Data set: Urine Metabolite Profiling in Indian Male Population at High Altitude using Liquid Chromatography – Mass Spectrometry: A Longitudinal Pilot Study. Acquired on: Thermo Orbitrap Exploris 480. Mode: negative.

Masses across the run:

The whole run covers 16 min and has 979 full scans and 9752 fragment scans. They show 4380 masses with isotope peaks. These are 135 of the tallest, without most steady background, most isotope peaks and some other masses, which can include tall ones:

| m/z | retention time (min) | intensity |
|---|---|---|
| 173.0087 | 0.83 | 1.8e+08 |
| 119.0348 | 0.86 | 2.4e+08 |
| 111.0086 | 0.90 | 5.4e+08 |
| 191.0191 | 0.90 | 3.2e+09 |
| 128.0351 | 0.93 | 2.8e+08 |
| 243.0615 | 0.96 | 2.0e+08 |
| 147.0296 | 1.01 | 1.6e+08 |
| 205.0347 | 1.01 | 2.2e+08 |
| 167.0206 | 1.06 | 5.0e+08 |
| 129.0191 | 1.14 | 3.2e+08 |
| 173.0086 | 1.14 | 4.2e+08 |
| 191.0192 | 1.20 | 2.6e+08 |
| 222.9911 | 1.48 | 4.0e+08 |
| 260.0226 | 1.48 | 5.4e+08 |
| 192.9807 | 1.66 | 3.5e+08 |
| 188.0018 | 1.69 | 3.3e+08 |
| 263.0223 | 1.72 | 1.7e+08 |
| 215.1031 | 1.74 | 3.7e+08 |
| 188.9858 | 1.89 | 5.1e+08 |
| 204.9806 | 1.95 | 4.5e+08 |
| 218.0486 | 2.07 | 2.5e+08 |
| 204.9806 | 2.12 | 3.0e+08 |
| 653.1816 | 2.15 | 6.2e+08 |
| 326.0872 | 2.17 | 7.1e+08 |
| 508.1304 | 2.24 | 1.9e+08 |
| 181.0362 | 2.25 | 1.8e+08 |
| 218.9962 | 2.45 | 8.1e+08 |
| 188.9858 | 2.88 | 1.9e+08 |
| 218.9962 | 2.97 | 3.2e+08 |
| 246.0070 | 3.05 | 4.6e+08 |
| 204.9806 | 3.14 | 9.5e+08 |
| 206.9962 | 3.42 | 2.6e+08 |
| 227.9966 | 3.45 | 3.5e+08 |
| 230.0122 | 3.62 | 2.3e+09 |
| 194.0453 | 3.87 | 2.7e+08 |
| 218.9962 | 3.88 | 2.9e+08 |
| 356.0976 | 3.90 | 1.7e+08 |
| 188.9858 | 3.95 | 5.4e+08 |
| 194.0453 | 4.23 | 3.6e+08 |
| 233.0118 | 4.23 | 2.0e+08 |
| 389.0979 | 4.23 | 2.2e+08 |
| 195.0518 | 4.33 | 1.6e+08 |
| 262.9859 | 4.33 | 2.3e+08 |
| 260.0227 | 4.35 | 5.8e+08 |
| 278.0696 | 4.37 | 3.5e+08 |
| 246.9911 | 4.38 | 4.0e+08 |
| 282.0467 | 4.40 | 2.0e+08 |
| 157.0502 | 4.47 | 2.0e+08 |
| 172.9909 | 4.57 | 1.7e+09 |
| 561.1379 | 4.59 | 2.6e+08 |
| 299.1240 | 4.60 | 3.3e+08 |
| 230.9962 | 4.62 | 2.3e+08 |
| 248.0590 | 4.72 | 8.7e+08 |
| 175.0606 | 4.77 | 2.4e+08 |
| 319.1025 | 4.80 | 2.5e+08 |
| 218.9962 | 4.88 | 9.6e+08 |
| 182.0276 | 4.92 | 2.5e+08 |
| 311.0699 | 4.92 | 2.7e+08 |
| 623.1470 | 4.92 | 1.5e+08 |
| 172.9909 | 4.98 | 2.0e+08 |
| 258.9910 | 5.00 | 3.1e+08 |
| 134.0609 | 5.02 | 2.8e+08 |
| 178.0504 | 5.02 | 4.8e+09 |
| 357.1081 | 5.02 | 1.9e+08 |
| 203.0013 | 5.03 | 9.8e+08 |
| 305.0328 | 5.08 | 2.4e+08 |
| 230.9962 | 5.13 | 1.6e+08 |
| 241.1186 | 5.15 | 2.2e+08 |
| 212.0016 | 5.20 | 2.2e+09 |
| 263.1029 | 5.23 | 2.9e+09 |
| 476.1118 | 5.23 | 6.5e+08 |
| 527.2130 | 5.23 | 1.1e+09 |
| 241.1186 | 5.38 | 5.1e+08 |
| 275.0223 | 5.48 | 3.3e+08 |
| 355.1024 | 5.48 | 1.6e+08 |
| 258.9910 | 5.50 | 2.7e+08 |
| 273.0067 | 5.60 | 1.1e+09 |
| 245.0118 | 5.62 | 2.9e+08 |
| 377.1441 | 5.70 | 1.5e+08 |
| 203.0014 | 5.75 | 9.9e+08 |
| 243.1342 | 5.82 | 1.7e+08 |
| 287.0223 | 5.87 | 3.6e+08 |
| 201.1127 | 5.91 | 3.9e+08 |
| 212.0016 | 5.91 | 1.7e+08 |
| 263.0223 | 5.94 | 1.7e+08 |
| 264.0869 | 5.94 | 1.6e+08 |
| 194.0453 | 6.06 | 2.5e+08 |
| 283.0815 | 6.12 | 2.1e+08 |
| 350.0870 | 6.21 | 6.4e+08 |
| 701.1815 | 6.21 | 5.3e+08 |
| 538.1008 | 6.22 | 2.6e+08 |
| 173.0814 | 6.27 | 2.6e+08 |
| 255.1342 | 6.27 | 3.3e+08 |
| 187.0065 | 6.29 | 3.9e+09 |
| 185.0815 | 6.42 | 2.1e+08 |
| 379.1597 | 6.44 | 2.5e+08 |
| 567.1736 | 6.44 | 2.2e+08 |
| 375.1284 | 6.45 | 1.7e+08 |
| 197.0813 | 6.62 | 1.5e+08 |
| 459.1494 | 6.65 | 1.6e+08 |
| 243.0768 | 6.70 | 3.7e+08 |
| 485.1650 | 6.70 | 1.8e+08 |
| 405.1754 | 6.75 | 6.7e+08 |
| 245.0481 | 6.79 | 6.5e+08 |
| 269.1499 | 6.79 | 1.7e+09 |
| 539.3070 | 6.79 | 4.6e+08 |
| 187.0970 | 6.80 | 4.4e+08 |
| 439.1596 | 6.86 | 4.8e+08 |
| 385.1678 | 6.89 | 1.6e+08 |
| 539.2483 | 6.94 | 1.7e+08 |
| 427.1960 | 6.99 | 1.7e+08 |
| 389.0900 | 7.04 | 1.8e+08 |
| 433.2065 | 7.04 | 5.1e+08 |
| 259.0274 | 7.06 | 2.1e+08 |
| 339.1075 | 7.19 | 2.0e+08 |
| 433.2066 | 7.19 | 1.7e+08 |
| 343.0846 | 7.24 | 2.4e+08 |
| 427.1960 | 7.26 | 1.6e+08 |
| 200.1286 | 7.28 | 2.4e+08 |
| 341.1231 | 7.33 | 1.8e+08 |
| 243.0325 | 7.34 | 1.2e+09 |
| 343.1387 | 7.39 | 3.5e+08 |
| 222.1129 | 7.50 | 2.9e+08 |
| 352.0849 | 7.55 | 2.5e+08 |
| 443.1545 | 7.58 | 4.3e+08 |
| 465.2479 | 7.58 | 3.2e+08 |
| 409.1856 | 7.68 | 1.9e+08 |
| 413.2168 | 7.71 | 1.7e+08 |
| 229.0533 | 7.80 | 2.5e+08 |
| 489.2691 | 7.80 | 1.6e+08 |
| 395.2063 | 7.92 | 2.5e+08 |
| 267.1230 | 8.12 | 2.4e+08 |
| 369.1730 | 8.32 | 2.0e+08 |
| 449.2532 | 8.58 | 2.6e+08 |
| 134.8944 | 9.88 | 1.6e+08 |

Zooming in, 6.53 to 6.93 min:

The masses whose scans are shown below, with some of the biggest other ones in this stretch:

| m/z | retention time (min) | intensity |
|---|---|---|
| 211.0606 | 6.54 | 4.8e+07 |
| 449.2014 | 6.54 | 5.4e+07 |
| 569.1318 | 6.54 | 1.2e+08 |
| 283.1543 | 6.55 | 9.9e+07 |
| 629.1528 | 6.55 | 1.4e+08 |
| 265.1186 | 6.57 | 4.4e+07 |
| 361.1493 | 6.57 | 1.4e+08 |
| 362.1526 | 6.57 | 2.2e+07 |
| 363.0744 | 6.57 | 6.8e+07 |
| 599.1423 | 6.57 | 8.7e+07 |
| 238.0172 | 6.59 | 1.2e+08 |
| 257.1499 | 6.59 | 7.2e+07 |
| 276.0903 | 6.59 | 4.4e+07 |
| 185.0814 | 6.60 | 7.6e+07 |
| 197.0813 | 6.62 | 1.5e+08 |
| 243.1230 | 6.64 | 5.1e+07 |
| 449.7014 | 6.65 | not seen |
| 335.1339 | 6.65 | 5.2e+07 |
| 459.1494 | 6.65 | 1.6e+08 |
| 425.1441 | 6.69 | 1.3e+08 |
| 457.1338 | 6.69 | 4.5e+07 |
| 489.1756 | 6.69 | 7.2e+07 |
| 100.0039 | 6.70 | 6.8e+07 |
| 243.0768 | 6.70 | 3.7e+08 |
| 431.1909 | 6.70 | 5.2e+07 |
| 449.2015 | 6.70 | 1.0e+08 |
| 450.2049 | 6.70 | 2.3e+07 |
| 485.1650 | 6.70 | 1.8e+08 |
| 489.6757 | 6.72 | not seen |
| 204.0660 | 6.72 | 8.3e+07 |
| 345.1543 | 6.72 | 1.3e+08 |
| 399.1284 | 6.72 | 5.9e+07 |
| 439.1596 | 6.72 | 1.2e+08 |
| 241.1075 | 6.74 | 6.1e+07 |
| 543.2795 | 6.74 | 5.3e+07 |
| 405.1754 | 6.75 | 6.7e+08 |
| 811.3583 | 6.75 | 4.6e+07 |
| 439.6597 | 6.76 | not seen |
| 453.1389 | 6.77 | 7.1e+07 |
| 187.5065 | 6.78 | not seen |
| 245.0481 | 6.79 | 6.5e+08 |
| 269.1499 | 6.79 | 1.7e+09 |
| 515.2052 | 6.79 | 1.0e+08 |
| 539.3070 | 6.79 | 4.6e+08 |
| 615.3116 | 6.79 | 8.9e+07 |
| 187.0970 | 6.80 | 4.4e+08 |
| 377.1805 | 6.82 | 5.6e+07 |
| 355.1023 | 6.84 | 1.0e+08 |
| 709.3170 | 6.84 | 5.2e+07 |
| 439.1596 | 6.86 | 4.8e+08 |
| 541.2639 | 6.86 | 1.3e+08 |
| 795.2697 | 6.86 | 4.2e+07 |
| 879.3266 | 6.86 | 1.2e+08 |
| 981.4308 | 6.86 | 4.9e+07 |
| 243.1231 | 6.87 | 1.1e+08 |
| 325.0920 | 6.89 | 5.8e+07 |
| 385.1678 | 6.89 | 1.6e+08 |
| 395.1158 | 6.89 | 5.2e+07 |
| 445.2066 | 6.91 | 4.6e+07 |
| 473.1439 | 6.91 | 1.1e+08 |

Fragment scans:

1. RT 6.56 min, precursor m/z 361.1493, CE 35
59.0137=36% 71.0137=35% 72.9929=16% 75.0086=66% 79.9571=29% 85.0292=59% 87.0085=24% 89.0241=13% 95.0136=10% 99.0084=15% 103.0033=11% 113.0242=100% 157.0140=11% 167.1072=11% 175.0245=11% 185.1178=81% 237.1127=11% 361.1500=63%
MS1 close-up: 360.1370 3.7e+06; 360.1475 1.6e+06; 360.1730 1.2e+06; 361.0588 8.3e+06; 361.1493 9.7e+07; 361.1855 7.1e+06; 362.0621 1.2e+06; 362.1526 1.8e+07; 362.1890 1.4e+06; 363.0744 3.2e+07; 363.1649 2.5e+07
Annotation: C16H25O9-; most likely C16H26O9 as [M-H]-. No structure assigned.
Peak formulas, by exact mass:
  361.1500: precursor
  237.1127: C13H17O4-
  185.1178: C10H17O3-
  175.0245: C6H7O6-
  167.1072: C10H15O2-
  157.0140: C6H5O5-
  113.0242: C5H5O3-
  103.0033: C3H3O4-
  99.0084: C4H3O3-
  95.0136: C5H3O2-
  89.0241: C3H5O3-
  87.0085: C3H3O3-
  85.0292: C4H5O2-
  75.0086: C2H3O3-
  72.9929: C2HO3-
  71.0137: C3H3O2-
  59.0137: C2H3O2-

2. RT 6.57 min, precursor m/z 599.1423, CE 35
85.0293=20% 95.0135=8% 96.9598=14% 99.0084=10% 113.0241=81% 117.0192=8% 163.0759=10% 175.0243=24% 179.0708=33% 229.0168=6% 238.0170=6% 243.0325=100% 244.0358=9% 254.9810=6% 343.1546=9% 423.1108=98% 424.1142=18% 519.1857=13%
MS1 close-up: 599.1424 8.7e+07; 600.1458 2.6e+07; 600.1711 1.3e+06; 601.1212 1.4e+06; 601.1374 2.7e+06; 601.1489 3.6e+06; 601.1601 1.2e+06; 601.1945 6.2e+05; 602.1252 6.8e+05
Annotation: Composition C26H31O14S-; not identified further.
Peak formulas, by exact mass:
  519.1857: C26H31O11-
  423.1108: C20H23O8S-
  343.1546: C20H23O5-
  254.9810: C6H7O9S-
  243.0325: C10H11O5S-
  229.0168: C9H9O5S-
  179.0708: C10H11O3-
  175.0243: C6H7O6-
  163.0759: C10H11O2-
  117.0192: C4H5O4-
  113.0241: C5H5O3-
  99.0084: C4H3O3-
  96.9598: HO4S-
  95.0135: C5H3O2-
  85.0293: C4H5O2-

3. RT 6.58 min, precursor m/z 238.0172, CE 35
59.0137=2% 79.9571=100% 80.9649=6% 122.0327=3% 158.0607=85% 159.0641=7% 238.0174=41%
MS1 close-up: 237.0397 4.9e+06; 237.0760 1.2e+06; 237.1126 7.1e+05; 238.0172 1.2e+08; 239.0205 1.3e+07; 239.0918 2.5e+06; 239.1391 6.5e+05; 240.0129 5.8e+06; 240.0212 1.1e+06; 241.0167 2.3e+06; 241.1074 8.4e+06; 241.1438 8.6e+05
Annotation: C10H8NO4S-; most likely C10H9NO4S as [M-H]-. No structure assigned.
Peak formulas, by exact mass:
  238.0174: precursor
  158.0607: C10H8NO-
  80.9649: HO3S-

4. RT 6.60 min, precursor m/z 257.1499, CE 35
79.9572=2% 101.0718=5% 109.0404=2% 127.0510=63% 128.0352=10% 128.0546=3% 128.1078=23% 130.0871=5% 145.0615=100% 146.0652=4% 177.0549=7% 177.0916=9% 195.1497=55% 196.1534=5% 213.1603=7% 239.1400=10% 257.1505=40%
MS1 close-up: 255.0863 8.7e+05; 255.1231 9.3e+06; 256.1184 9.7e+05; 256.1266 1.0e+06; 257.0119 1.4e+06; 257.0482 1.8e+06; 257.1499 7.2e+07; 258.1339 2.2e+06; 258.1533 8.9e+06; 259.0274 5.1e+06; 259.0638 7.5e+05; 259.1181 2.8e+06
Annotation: [M-H]- of C12H22N2O4, probably Gln-C7:0, CCCCCCC(=O)NC(CCC(N)=O)C(=O)O. Likely class: Carboxylic acids and derivatives.
Peak formulas, by exact mass:
  257.1505: precursor
  239.1400: C12H19N2O3-
  213.1603: C11H21N2O2-
  195.1497: C11H19N2O-
  177.0916: C11H13O2-
  145.0615: C5H9N2O3- (piece *NC(CCC(N)=O)C(=O)O)
  130.0871: C6H12NO2-
  128.1078: C7H14NO- (piece *NC(=O)CCCCCC)
  128.0352: C5H6NO3- (piece *C(CCC(N)=O)C(=O)O)
  127.0510: C5H7N2O2-
  101.0718: C4H9N2O-
Structure candidates for C12H22N2O4 [M-H]-, most likely first:
  Gln-C7:0, CCCCCCC(=O)NC(CCC(N)=O)C(=O)O: 0.75
  4-methylhexanoylglutamine, CCC(C)CCC(=O)NC(CCC(N)=O)C(=O)O: 0.05
  not listed: 0.20

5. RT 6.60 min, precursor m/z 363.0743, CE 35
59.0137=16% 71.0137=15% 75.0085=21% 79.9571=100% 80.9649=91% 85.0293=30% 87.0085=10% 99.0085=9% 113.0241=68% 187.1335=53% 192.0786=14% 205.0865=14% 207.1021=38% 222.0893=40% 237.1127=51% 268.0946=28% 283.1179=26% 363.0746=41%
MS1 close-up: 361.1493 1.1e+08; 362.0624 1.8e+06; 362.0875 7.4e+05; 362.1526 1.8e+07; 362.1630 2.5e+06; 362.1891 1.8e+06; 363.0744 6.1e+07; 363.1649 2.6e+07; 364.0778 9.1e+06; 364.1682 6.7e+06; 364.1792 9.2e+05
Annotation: C14H19O9S-; most likely C14H20O9S as [M-H]-. No structure assigned.
Peak formulas, by exact mass:
  363.0746: precursor
  283.1179: C14H19O6-
  268.0946: C13H16O6-•
  237.1127: C13H17O4-
  222.0893: C12H14O4-•
  207.1021: C12H15O3-
  205.0865: C12H13O3-
  192.0786: C11H12O3-•
  113.0241: C5H5O3-
  99.0085: C4H3O3-
  87.0085: C3H3O3-
  85.0293: C4H5O2-
  80.9649: HO3S-
  75.0085: C2H3O3-
  71.0137: C3H3O2-
  59.0137: C2H3O2-

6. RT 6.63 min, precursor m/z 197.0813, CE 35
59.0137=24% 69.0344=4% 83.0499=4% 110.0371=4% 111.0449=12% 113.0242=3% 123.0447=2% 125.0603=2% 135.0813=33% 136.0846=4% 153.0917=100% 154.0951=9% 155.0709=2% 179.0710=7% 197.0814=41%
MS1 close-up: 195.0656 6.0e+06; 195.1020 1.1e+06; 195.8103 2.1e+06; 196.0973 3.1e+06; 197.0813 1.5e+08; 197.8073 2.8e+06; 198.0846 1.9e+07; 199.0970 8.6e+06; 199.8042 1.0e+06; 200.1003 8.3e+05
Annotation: Level 3: related to the [M-H]- ion of 5,9-dihydroxy-5,7,7-trimethyl-4,5a,6,8,8a,9-hexahydro-1H-azuleno[5,6-c]furan-3-one, CC1(C)CC2C(O)C3=C(CC(C)(O)C2C1)C(=O)OC3, with -C5H8 (-68.0626 Da). Ion C10H13O4-, neutral C10H14O4. The scaffold is a hypothesis.
Peak formulas, by exact mass:
  197.0814: precursor
  179.0710: C10H11O3-
  155.0709: C8H11O3-
  153.0917: C9H13O2-
  135.0813: C9H11O-
  125.0603: C7H9O2-
  123.0447: C7H7O2-
  113.0242: C5H5O3-
  111.0449: C6H7O2-
  83.0499: C5H7O-
  69.0344: C4H5O-

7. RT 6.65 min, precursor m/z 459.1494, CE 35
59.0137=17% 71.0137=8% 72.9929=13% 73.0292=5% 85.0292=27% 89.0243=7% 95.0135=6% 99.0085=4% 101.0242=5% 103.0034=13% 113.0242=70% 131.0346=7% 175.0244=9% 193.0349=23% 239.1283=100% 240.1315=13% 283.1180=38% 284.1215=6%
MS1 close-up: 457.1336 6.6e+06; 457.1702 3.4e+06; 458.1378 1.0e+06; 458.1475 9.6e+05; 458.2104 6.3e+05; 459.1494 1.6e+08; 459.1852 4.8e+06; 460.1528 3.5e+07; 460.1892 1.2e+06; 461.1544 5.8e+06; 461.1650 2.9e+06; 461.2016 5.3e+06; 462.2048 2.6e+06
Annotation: C20H27O12-; most likely C20H28O12 as [M-H]-. No structure assigned.
Peak formulas, by exact mass:
  283.1180: C14H19O6-
  239.1283: C13H19O4-
  193.0349: C6H9O7-
  175.0244: C6H7O6-
  131.0346: C5H7O4-
  113.0242: C5H5O3-
  103.0034: C3H3O4-
  101.0242: C4H5O3-
  99.0085: C4H3O3-
  95.0135: C5H3O2-
  89.0243: C3H5O3-
  85.0292: C4H5O2-
  73.0292: C3H5O2-
  72.9929: C2HO3-
  71.0137: C3H3O2-
  59.0137: C2H3O2-

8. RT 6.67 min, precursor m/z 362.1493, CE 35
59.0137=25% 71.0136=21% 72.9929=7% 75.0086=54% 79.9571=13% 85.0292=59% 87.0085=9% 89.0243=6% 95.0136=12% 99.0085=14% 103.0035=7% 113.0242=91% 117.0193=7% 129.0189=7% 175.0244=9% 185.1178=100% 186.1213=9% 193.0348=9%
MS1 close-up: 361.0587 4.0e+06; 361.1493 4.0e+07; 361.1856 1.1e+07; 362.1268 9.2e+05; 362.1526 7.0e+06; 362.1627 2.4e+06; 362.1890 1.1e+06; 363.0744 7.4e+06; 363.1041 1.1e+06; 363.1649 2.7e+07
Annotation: Candidate ion formulas, none certain: C12H30NO7P2-, score 0.90. Under C12H30NO7P2-: assigned ions: 185.1178 C10H17O3-, 129.0189 C5H5O4-, 117.0193 C4H5O4-, 113.0242 C5H5O3-, 103.0035 C3H3O4-, 99.0085 C4H3O3-, 95.0136 C5H3O2-, 89.0243 C3H5O3-, 87.0085 C3H3O3-, 85.0292 C4H5O2-, 75.0086 C2H3O3-, 72.9929 C2HO3-, 71.0136 C3H3O2-, 59.0137 C2H3O2-. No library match.

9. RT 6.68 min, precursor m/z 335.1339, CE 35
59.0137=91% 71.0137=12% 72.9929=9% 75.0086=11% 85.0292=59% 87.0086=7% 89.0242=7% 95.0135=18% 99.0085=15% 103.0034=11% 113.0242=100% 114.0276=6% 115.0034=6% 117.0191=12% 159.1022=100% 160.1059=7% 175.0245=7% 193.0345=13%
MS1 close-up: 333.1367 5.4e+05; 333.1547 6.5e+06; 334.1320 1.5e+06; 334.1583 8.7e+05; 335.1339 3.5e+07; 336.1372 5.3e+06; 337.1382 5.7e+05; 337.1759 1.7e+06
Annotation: C14H23O9-; most likely C14H24O9 as [M-H]-. No structure assigned.
Peak formulas, by exact mass:
  193.0345: C6H9O7-
  175.0245: C6H7O6-
  159.1022: C8H15O3-
  117.0191: C4H5O4-
  115.0034: C4H3O4-
  113.0242: C5H5O3-
  103.0034: C3H3O4-
  99.0085: C4H3O3-
  95.0135: C5H3O2-
  89.0242: C3H5O3-
  87.0086: C3H3O3-
  85.0292: C4H5O2-
  75.0086: C2H3O3-
  72.9929: C2HO3-
  71.0137: C3H3O2-
  59.0137: C2H3O2-

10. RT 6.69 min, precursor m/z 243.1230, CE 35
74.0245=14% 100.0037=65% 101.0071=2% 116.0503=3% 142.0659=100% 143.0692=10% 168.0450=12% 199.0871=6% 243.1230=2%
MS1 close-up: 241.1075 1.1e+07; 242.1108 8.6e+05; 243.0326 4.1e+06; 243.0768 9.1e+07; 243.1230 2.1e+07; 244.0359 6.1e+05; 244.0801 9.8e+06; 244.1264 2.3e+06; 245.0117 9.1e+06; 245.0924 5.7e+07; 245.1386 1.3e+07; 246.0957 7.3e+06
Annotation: Composition C12H19O5-; not identified further. A better scan would help confirm this. Some main peaks are unassigned, so the spectrum may be mixed. The spectrum may be mixed.

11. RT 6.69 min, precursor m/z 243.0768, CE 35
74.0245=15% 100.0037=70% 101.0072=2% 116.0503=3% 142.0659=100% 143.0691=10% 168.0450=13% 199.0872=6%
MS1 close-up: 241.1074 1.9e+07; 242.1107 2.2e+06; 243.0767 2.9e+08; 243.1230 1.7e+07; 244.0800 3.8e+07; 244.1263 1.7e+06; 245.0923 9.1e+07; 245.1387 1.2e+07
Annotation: Composition C13H11N2O3-; not identified further.
Peak formulas, by exact mass:
  199.0872: C12H11N2O-
  168.0450: C11H6NO-
  142.0659: C10H8N-
  100.0037: C3H2NO3-
  74.0245: C2H4NO2-

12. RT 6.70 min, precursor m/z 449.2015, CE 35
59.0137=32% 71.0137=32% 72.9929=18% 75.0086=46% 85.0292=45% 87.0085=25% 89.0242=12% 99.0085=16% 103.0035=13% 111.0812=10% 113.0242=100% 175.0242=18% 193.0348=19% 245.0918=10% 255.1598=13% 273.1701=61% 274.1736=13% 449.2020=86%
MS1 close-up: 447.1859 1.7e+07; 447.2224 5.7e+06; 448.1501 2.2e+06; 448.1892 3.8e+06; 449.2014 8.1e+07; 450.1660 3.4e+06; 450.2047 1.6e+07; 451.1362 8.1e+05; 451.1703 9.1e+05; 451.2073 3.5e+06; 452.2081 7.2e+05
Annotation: Composition C20H33O11-; not identified further.
Peak formulas, by exact mass:
  449.2020: precursor
  273.1701: C14H25O5-
  255.1598: C14H23O4-
  193.0348: C6H9O7-
  175.0242: C6H7O6-
  113.0242: C5H5O3-
  111.0812: C7H11O-
  103.0035: C3H3O4-
  99.0085: C4H3O3-
  89.0242: C3H5O3-
  87.0085: C3H3O3-
  85.0292: C4H5O2-
  75.0086: C2H3O3-
  72.9929: C2HO3-
  71.0137: C3H3O2-
  59.0137: C2H3O2-

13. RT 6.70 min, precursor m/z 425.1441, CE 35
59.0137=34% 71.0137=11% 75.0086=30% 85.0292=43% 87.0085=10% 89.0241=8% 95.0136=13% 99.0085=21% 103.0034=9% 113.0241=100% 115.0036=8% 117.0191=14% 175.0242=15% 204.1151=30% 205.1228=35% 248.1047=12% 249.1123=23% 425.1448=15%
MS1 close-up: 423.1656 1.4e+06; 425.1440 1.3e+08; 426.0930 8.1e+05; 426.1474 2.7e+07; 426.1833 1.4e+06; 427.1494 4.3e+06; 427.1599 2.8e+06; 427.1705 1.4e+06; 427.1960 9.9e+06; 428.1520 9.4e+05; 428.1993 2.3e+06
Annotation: Level 3: related to the [M-H]- ion of alpha-CEHC glucuronide, Cc1c(C)c2c(c(C)c1OC1OC(C(=O)O)C(O)C(O)C1O)CCC(C)(CCC(=O)O)O2, with -C2H4 (-28.0313 Da). So [M-H]- of C20H26O10. The link is tentative.
Peak formulas, by exact mass:
  425.1448: precursor
  249.1123: C14H17O4-
  248.1047: C14H16O4-•
  205.1228: C13H17O2-
  204.1151: C13H16O2-•
  175.0242: C6H7O6-
  117.0191: C4H5O4-
  113.0241: C5H5O3-
  103.0034: C3H3O4-
  99.0085: C4H3O3-
  95.0136: C5H3O2-
  87.0085: C3H3O3-
  85.0292: C4H5O2-
  75.0086: C2H3O3-
  71.0137: C3H3O2-
  59.0137: C2H3O2-

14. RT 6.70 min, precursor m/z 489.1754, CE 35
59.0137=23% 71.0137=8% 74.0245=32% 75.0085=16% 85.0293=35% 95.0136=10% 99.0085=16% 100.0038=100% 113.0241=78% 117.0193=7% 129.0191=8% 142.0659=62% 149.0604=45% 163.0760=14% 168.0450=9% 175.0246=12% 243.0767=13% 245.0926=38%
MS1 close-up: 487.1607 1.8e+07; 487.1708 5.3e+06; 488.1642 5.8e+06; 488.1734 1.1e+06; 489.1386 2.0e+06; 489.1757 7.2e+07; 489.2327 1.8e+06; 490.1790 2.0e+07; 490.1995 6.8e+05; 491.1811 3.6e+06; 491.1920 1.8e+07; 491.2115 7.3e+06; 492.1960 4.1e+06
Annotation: C25H29O10-; most likely C25H30O10 as [M-H]-. No structure assigned.
Peak formulas, by exact mass:
  175.0246: C6H7O6-
  163.0760: C10H11O2-
  149.0604: C9H9O2-
  129.0191: C5H5O4-
  117.0193: C4H5O4-
  113.0241: C5H5O3-
  99.0085: C4H3O3-
  95.0136: C5H3O2-
  85.0293: C4H5O2-
  75.0085: C2H3O3-
  71.0137: C3H3O2-
  59.0137: C2H3O2-

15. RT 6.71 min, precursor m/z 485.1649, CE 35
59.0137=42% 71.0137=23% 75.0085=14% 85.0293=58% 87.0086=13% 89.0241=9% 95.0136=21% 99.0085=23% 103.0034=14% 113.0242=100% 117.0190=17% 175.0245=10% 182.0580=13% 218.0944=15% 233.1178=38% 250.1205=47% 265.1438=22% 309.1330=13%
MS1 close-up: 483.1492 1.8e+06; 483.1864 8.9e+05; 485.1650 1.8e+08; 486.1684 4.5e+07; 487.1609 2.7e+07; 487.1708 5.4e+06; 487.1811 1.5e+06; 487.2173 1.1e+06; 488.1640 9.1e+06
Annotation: Composition C22H29O12-; not identified further.
Peak formulas, by exact mass:
  309.1330: C16H21O6-
  265.1438: C15H21O4-
  250.1205: C14H18O4-•
  233.1178: C14H17O3-
  218.0944: C13H14O3-•
  182.0580: C9H10O4-•
  175.0245: C6H7O6-
  117.0190: C4H5O4-
  113.0242: C5H5O3-
  103.0034: C3H3O4-
  99.0085: C4H3O3-
  95.0136: C5H3O2-
  89.0241: C3H5O3-
  87.0086: C3H3O3-
  85.0293: C4H5O2-
  75.0085: C2H3O3-
  71.0137: C3H3O2-
  59.0137: C2H3O2-

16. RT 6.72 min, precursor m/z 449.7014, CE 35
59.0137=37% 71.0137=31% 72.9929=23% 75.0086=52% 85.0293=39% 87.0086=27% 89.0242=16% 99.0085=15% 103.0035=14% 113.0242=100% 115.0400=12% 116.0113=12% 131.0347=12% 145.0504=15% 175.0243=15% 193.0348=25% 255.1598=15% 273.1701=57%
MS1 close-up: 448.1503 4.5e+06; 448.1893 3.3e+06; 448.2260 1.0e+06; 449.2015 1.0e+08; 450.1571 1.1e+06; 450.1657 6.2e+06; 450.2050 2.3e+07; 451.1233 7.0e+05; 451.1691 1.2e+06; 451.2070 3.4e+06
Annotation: By mass alone: 145.0504 C6H9O4-, 131.0347 C5H7O4-, 115.0400 C5H7O3-, 113.0242 C5H5O3-, 103.0035 C3H3O4-, 99.0085 C4H3O3-, 89.0242 C3H5O3-, 87.0086 C3H3O3-, 85.0293 C4H5O2-, 75.0086 C2H3O3-, 72.9929 C2HO3-, 71.0137 C3H3O2-, 59.0137 C2H3O2-. Often a marker: 113.0242 (hexuronic acid or hexose fragment), 89.0242 (lactate); isomers are possible. No formula scored well. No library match.

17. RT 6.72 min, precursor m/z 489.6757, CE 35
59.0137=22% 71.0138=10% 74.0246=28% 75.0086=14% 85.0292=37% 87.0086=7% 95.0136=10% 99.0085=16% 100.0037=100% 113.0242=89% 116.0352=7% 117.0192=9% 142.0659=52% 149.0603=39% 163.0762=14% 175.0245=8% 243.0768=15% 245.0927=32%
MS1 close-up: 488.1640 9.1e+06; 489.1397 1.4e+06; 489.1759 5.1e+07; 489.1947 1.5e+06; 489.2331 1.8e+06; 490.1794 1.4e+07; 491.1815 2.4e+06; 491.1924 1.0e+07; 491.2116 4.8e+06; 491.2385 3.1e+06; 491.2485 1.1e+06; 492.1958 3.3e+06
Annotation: By mass alone: 142.0659 C10H8N-, 117.0192 C4H5O4-, 116.0352 C4H6NO3-, 113.0242 C5H5O3-, 100.0037 C3H2NO3-, 99.0085 C4H3O3-, 95.0136 C5H3O2-, 87.0086 C3H3O3-, 85.0292 C4H5O2-, 75.0086 C2H3O3-, 74.0246 C2H4NO2-, 71.0138 C3H3O2-, 59.0137 C2H3O2-. Often a marker: 113.0242 (hexuronic acid or hexose fragment), 74.0246 (glycinate); isomers are possible. No formula scored well. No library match.

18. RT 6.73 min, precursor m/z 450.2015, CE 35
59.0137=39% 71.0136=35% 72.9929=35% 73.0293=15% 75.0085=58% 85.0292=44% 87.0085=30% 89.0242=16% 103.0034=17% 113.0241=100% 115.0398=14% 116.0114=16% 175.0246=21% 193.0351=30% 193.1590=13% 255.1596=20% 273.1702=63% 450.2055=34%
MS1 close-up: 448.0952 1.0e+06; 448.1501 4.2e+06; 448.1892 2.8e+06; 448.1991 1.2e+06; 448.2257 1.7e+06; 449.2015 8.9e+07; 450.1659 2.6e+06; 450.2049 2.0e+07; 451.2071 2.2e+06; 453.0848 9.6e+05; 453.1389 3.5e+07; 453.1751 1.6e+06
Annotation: By mass alone: 115.0398 C5H7O3-, 113.0241 C5H5O3-, 103.0034 C3H3O4-, 89.0242 C3H5O3-, 87.0085 C3H3O3-, 85.0292 C4H5O2-, 75.0085 C2H3O3-, 73.0293 C3H5O2-, 72.9929 C2HO3-, 71.0136 C3H3O2-, 59.0137 C2H3O2-. Often a marker: 113.0241 (hexuronic acid or hexose fragment), 89.0242 (lactate); isomers are possible. No formula scored well. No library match.

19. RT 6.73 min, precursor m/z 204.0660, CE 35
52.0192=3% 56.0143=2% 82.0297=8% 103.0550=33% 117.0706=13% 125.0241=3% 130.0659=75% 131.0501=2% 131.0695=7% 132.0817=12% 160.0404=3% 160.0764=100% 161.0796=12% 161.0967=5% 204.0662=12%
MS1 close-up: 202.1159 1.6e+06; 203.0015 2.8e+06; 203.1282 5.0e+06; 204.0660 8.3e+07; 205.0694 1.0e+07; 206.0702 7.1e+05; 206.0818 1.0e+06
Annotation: Composition C11H10NO3-; not identified further.
Peak formulas, by exact mass:
  204.0662: precursor
  160.0764: C10H10NO-
  132.0817: C9H10N-
  130.0659: C9H8N-
  117.0706: C9H9-
  103.0550: C8H7-
  82.0297: C4H4NO-

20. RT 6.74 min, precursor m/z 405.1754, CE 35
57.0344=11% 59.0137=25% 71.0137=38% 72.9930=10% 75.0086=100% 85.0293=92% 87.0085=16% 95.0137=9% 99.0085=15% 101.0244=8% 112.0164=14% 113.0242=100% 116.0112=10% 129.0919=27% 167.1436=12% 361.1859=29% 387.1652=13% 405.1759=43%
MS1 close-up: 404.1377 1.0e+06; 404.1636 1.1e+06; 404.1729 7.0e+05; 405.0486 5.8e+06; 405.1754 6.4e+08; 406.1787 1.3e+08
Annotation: C18H29O10-; most likely C18H30O10 as [M-H]-. No structure assigned.
Peak formulas, by exact mass:
  405.1759: precursor
  387.1652: C18H27O9-
  361.1859: C17H29O8-
  167.1436: C11H19O-
  129.0919: C7H13O2-
  113.0242: C5H5O3-
  112.0164: C5H4O3-•
  101.0244: C4H5O3-
  99.0085: C4H3O3-
  95.0137: C5H3O2-
  87.0085: C3H3O3-
  85.0293: C4H5O2-
  75.0086: C2H3O3-
  72.9930: C2HO3-
  71.0137: C3H3O2-
  59.0137: C2H3O2-
  57.0344: C3H5O-

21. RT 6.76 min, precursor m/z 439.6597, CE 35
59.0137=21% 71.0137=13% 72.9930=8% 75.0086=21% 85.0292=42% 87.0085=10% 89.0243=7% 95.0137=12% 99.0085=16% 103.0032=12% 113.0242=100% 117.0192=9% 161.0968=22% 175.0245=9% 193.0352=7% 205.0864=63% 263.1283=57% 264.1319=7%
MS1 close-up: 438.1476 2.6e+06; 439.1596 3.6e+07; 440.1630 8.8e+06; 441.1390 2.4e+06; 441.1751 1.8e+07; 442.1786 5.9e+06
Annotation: By mass alone: 117.0192 C4H5O4-, 113.0242 C5H5O3-, 103.0032 C3H3O4-, 99.0085 C4H3O3-, 95.0137 C5H3O2-, 89.0243 C3H5O3-, 87.0085 C3H3O3-, 85.0292 C4H5O2-, 75.0086 C2H3O3-, 72.9930 C2HO3-, 71.0137 C3H3O2-, 59.0137 C2H3O2-. Often a marker: 113.0242 (hexuronic acid or hexose fragment); isomers are possible. No formula scored well. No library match.

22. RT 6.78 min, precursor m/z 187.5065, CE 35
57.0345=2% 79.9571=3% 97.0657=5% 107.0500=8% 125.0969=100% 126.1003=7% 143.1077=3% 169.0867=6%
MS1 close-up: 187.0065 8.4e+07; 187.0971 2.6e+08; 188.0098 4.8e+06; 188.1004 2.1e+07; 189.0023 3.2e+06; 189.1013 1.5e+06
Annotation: No formula scored well. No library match.

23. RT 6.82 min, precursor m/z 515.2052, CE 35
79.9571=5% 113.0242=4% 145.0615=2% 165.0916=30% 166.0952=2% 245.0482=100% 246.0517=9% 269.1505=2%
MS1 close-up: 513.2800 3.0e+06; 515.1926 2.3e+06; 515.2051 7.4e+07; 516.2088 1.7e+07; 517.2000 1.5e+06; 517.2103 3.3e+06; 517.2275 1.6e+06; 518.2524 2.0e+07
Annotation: Candidate ion formulas, none certain: C23H35N2O9S-, score 0.82. The first would be C23H36N2O9S as [M-H]-. Under C23H35N2O9S-: assigned product ions: 245.0482 C10H13O5S-, 165.0916 C10H13O2-. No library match.

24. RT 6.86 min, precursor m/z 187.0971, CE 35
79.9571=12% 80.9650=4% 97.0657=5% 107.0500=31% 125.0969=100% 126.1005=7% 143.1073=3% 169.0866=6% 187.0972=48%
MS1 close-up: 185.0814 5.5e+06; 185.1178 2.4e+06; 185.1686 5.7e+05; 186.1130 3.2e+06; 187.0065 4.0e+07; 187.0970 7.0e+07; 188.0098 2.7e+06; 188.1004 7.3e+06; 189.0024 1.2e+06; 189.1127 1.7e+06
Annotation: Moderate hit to Azelaic acid, O=C(O)CCCCCCCC(=O)O; C9H16O4 as [M-H]-. The formula is firmer than the structure. Shorthand FA 9:1;O2.
Peak formulas, by exact mass:
  187.0972: precursor
  169.0866: C9H13O3-
  143.1073: C8H15O2-
  125.0969: C8H13O-
  97.0657: C6H9O-

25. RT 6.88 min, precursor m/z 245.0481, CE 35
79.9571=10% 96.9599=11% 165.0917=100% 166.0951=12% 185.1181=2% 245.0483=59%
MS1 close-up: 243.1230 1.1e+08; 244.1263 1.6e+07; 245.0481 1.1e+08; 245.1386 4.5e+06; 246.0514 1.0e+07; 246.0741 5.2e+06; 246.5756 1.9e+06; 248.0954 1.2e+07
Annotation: Composition C10H13O5S-; not identified further.
Peak formulas, by exact mass:
  245.0483: precursor
  165.0917: C10H13O2-
  96.9599: HO4S-

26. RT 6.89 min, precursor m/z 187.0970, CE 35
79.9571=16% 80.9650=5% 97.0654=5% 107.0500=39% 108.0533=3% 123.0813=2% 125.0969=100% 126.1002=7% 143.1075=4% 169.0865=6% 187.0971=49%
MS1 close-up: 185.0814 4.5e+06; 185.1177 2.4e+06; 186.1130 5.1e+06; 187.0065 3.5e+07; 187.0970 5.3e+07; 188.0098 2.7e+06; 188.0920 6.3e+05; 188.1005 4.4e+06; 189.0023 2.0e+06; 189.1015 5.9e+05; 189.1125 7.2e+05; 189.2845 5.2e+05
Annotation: C9H16O4, [M-H]-: Azelaic acid or an isomer (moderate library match). O=C(O)CCCCCCCC(=O)O Shorthand FA 9:1;O2.
Peak formulas, by exact mass:
  187.0971: precursor
  169.0865: C9H13O3-
  143.1075: C8H15O2-
  125.0969: C8H13O-
  123.0813: C8H11O-
  97.0654: C6H9O-

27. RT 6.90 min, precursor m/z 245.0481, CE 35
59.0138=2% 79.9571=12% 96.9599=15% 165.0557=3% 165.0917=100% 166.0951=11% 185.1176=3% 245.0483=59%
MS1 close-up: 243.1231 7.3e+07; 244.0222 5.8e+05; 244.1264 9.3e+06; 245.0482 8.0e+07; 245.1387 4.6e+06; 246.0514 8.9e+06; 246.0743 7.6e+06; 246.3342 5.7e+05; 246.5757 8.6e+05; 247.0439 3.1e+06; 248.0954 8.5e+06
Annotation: Composition C10H13O5S-; not identified further.
Peak formulas, by exact mass:
  245.0483: precursor
  165.0917: C10H13O2-
  96.9599: HO4S-

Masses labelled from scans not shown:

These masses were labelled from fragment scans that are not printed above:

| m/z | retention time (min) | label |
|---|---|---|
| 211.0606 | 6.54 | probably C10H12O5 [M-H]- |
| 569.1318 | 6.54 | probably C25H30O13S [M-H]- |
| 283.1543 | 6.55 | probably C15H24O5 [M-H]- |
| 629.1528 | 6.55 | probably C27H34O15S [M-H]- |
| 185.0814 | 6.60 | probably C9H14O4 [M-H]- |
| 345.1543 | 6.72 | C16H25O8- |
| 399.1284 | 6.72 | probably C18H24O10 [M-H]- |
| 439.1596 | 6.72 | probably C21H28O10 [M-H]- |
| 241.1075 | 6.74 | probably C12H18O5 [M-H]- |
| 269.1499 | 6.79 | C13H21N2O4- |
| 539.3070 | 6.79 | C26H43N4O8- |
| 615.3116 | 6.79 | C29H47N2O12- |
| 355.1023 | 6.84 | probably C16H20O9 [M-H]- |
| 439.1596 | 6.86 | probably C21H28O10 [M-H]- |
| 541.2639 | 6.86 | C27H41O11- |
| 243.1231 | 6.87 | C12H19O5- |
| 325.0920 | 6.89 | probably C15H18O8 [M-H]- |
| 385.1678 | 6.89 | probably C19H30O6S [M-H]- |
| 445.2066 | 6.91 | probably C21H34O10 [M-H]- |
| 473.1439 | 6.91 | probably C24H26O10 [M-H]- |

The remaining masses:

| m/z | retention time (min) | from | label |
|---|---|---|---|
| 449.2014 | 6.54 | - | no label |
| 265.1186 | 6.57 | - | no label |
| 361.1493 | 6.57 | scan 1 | probably C16H26O9 [M-H]- |
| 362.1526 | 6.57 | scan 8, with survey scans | probably an isotope peak of 361.1493 |
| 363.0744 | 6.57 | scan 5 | probably C14H20O9S [M-H]- |
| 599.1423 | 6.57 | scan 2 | C26H31O14S- |
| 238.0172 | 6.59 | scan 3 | probably C10H9NO4S [M-H]- |
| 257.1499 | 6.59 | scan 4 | likely Gln-C7:0, C12H22N2O4 [M-H]- |
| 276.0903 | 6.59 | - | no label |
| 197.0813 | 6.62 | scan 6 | probably C10H14O4 [M-H]- |
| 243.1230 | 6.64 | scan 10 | probably C12H19O5- (the spectrum may be mixed) |
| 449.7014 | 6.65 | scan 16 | no label |
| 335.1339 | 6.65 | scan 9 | probably C14H24O9 [M-H]- |
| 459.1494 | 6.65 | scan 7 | probably C20H28O12 [M-H]- |
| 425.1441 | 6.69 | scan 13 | probably C20H26O10 [M-H]- |
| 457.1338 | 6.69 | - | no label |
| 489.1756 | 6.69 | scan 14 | probably C25H30O10 [M-H]- |
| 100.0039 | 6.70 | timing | probably an in-source fragment of the molecule that gives 243.0768 (C13H11N2O3-) |
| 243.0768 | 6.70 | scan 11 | C13H11N2O3- |
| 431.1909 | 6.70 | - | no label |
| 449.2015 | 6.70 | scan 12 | C20H33O11- |
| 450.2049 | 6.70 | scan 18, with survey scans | probably an isotope peak of 449.2015 |
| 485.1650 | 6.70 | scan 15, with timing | probably [M+HCOO]- of the molecule that gives 439.1596 (C21H28O10) |
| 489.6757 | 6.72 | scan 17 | no label |
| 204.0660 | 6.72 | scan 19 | C11H10NO3- |
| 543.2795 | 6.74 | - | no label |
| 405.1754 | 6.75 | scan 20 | probably C18H30O10 [M-H]- |
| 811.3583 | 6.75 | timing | probably [2M-H]- of the molecule that gives 405.1754 (C18H30O10) |
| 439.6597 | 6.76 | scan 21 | no label |
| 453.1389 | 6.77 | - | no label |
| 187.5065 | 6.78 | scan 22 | no label |
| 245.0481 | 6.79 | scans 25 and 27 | C10H13O5S- |
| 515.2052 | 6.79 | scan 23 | no label |
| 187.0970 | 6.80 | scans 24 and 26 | tentatively Azelaic acid or an isomer, C9H16O4 [M-H]- |
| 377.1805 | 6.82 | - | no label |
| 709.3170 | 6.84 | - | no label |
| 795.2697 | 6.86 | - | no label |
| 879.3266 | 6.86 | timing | probably [2M-H]- of the molecule that gives 439.1596 (C21H28O10) |
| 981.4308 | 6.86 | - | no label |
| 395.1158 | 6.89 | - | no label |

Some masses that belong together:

- At 6.72 min, 2 masses probably come from one molecule, C21H28O10: 439.1596 [M-H]- and 485.1650 [M+HCOO]-.
- At 6.75 min, 2 masses probably come from one molecule, C18H30O10: 405.1754 [M-H]- and 811.3583 [2M-H]-.
- At 6.86 min, 2 masses probably come from one molecule, C21H28O10: 439.1596 [M-H]- and 879.3266 [2M-H]-.